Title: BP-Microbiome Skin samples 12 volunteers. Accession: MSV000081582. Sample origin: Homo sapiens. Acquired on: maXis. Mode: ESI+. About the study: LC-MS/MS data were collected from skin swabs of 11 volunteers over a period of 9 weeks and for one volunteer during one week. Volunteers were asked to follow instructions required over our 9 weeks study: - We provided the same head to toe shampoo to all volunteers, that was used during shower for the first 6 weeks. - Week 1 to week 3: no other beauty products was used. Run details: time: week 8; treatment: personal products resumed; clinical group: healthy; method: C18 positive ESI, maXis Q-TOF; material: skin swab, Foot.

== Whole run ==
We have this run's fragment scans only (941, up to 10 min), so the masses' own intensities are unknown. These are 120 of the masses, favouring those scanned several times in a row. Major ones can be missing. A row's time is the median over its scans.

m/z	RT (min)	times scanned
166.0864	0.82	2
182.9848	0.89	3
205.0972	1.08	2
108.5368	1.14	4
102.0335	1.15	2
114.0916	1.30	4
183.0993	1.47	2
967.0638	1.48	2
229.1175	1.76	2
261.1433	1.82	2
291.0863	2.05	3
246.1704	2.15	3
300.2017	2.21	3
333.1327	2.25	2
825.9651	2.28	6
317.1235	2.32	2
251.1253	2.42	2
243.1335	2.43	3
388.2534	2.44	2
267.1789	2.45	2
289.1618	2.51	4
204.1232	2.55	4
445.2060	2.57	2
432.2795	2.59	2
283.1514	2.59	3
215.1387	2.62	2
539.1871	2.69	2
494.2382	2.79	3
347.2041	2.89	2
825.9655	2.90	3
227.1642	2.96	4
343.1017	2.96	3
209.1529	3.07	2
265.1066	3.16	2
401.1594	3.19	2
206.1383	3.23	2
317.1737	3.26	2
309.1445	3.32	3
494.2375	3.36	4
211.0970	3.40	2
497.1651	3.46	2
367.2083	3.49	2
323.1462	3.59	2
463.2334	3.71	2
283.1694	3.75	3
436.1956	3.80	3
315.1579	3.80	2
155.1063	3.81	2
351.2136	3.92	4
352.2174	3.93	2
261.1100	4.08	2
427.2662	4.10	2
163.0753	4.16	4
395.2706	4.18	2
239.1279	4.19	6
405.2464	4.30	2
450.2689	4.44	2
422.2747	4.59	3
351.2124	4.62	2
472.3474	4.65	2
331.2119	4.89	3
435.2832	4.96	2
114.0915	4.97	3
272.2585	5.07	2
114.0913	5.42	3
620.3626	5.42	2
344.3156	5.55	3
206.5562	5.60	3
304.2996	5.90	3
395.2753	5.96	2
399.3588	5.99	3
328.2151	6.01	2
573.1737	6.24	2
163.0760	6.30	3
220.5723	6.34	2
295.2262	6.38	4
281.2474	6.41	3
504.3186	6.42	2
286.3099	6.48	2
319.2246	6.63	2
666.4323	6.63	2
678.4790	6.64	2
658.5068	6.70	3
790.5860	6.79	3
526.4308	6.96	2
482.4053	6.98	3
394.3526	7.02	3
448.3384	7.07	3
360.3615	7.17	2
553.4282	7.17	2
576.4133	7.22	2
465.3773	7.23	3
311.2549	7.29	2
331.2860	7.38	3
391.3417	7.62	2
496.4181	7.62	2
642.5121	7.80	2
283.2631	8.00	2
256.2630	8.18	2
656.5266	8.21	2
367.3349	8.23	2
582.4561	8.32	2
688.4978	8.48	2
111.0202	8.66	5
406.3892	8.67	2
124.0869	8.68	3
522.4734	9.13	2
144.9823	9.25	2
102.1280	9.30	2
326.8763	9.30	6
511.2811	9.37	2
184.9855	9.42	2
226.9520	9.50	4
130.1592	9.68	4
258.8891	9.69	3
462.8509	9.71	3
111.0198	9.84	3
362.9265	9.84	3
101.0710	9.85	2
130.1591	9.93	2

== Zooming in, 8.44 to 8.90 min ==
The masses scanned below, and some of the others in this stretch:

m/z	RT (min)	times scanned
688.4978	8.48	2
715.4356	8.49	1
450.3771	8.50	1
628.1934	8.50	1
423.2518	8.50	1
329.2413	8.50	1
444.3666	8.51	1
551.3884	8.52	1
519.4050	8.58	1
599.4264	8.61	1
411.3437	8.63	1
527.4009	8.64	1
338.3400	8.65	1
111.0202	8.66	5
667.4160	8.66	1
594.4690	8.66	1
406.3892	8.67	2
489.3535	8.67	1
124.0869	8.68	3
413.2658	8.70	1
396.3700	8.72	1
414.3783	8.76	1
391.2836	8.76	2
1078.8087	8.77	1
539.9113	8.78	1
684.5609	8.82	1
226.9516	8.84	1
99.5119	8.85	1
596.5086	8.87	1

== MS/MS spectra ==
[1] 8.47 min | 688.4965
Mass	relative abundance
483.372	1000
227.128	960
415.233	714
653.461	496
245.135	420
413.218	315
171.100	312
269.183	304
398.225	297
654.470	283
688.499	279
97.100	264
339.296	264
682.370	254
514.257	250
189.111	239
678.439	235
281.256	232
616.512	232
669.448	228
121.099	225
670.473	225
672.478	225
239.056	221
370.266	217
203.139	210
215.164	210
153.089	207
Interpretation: Losses from the precursor: H2O + NH3 to 653.461. By mass alone: 97.100 C7H13+. Formula: undetermined. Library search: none.

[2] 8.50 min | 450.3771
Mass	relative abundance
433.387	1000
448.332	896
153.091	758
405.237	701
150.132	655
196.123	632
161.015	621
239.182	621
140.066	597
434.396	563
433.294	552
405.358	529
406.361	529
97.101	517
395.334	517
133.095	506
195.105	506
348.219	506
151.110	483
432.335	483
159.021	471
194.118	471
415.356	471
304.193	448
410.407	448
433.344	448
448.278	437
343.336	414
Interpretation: Losses from the precursor: CH3NO to 405.358. By mass alone: 97.101 C7H13+. Formula: undetermined. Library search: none.

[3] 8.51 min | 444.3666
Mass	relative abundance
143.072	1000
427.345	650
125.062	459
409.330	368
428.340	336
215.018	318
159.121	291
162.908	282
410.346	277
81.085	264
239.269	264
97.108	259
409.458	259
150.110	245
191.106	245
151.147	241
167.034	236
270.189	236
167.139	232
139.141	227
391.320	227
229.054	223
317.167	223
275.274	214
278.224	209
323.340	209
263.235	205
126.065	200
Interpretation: Losses from the precursor: H2O + NH3 to 409.330. Ion formula probably C25H50NO5+. A better scan would help confirm this. Some main peaks are unassigned, so the spectrum may be mixed.

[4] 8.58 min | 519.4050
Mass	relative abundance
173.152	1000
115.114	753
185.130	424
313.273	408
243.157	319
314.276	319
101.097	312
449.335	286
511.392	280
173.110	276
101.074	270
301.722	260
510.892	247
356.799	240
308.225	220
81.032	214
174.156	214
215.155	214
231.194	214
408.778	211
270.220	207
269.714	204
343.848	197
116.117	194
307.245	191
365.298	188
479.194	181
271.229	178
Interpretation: Assigned ions: 313.273 C19H37O3+, 173.152 C10H21O2+. Ion formula probably C32H55O5+. Some main peaks are unassigned, so the spectrum may be mixed.

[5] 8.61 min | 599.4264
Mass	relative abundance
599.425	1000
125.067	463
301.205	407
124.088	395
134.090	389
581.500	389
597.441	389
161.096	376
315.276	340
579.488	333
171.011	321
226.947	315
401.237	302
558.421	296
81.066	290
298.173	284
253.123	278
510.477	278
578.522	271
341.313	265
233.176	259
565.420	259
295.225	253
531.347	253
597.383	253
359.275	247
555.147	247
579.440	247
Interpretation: Ion formula probably C35H60NaO6+. This ion alone may not settle the call. Some main peaks are unassigned, so the spectrum may be mixed.

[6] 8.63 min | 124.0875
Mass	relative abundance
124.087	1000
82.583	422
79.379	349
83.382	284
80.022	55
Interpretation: Ion formula probably C6H10N3+. A better scan would help confirm this.

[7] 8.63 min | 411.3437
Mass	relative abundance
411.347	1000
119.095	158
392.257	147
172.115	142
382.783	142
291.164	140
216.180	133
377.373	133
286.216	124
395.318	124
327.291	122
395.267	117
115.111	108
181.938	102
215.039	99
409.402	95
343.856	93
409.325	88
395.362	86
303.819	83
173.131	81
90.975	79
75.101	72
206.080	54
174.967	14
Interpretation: The ion is C23H48NaO4+. This ion alone may not settle the call.

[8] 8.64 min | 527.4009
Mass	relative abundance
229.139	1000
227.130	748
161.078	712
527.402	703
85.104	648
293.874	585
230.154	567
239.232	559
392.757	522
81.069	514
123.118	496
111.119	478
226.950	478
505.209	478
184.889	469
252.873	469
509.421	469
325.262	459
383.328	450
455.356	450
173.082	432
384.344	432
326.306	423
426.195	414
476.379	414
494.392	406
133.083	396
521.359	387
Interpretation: By mass alone: 123.118 C9H15+. Formula: undetermined. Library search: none.

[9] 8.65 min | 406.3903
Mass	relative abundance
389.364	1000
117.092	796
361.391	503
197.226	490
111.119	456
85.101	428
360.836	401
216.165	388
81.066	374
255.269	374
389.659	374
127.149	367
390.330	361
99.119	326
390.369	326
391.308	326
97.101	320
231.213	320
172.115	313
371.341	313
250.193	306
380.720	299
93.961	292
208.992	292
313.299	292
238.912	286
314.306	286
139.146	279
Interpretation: Losses from the precursor: NH3 to 389.364. The ion is C23H52NO4+. A better scan would help confirm this. Some main peaks are unassigned, so the spectrum may be mixed.

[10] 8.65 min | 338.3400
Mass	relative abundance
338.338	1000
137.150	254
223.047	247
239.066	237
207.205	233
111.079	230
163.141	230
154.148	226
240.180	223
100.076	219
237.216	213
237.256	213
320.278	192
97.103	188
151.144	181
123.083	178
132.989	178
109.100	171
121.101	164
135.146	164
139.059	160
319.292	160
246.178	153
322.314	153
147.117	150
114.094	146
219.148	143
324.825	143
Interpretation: Ion formula probably C22H44NO+. A better scan would help confirm this. Some main peaks are unassigned, so the spectrum may be mixed.

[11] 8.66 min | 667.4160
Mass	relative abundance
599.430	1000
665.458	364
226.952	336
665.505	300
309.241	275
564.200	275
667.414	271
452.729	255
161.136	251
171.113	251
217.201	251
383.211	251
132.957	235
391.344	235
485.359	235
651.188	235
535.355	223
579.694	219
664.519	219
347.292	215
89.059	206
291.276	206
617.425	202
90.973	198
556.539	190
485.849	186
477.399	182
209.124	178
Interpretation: By mass alone: 89.059 C4H9O2+. Often a marker: 89.059 (polyethylene glycol unit); isomers are possible. Formula: undetermined. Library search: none.

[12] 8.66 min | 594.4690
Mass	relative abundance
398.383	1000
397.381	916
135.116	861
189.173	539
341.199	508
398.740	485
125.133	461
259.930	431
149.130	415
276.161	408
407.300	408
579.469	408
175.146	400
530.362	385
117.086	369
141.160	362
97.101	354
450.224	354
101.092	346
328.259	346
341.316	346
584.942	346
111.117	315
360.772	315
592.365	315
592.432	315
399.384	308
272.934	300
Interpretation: Ion formula probably C35H64NO6+. A better scan would help confirm this.

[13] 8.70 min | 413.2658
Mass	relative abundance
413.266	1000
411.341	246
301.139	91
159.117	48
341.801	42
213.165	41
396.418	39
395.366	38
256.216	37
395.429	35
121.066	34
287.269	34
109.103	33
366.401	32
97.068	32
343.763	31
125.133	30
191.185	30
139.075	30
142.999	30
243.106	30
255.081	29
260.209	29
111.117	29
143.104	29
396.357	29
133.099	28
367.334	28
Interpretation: The ion is C24H38NaO4+. A better scan would help confirm this.

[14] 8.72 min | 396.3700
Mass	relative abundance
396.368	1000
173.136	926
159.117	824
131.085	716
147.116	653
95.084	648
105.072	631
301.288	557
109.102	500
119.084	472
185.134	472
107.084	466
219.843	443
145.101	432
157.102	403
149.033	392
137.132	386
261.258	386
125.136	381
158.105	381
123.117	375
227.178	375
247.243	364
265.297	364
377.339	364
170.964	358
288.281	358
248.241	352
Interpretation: Ion formula probably C29H47+. What was isolated is the M+1 isotope of that ion. Estimated probability 0.62.

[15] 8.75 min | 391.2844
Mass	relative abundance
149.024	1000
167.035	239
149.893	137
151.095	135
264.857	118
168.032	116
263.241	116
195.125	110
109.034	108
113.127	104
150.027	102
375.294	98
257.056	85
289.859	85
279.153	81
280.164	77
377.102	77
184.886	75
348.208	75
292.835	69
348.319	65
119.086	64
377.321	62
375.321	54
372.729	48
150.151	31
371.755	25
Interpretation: Peaks explained: 167.035 C8H7O4+, 151.095 C6H15O4+, 149.024 C8H5O3+, 119.086 C9H11+. Ion C24H39O4+, likely [M+H]+ of C24H38O4; structure open. Estimated probability 0.90. Likely class: Benzene and substituted derivatives.

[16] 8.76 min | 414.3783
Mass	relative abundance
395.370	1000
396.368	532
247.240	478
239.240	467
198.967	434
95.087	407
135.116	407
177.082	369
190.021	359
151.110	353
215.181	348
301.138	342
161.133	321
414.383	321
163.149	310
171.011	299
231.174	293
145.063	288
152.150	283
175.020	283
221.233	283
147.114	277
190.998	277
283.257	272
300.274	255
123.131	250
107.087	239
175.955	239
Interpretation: Losses from the precursor: H2O to 396.368. By mass alone: 163.149 C12H19+, 95.087 C7H11+. Formula: undetermined. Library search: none.

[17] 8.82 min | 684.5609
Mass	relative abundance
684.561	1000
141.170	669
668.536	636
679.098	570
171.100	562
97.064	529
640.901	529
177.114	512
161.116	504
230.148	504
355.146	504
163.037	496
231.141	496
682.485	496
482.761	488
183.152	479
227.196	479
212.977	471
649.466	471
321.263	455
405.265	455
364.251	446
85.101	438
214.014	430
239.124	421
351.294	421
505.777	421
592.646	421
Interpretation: Ion formula probably C36H78NO10+. A better scan would help confirm this. Some main peaks are unassigned, so the spectrum may be mixed.

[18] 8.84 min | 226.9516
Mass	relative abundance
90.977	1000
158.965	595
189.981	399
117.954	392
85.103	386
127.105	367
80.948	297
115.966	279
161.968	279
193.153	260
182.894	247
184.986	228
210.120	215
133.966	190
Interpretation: Likely salt cluster ion. A better scan would help confirm this. Estimated probability 0.78.

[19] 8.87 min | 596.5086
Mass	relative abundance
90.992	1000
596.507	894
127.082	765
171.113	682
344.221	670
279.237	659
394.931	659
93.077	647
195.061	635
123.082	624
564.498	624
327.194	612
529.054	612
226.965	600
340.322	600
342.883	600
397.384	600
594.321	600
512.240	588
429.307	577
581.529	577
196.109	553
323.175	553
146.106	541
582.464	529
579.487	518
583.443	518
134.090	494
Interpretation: The ion is C32H70NO8+. A better scan would help confirm this. Some main peaks are unassigned, so the spectrum may be mixed.

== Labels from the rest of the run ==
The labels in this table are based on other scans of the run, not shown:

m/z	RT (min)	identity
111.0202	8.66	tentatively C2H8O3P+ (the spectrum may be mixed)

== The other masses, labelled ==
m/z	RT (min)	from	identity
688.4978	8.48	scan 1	unlabelled
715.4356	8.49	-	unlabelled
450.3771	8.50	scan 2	unlabelled
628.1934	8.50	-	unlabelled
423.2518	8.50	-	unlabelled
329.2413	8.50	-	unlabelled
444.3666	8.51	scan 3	tentatively C25H50NO5+ (the spectrum may be mixed)
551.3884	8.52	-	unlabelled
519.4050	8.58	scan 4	tentatively C32H55O5+ (the spectrum may be mixed)
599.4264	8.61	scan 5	tentatively C35H60NaO6+ (the spectrum may be mixed)
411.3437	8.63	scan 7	probably C23H48NaO4+
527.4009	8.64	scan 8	unlabelled
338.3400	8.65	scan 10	tentatively C22H44NO+ (the spectrum may be mixed)
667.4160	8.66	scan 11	unlabelled
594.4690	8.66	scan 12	tentatively C35H64NO6+
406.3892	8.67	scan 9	probably C23H52NO4+ (the spectrum may be mixed)
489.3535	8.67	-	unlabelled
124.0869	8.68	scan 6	tentatively C6H10N3+
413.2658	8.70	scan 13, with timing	probably [M+Na]+ of the molecule that gives 391.2836 (C24H38O4)
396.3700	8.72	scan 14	perhaps an isotope peak of C29H47+
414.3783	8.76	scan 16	unlabelled
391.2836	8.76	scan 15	probably C24H38O4 [M+H]+
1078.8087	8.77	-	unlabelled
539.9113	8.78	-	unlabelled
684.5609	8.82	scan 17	tentatively C36H78NO10+ (the spectrum may be mixed)
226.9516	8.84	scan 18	probably a salt cluster ion
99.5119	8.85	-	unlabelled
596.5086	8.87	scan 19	probably C32H70NO8+ (the spectrum may be mixed)

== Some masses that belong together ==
- At 8.76 min, 2 masses probably come from one molecule, C24H38O4: 391.2836 [M+H]+ and 413.2658 [M+Na]+.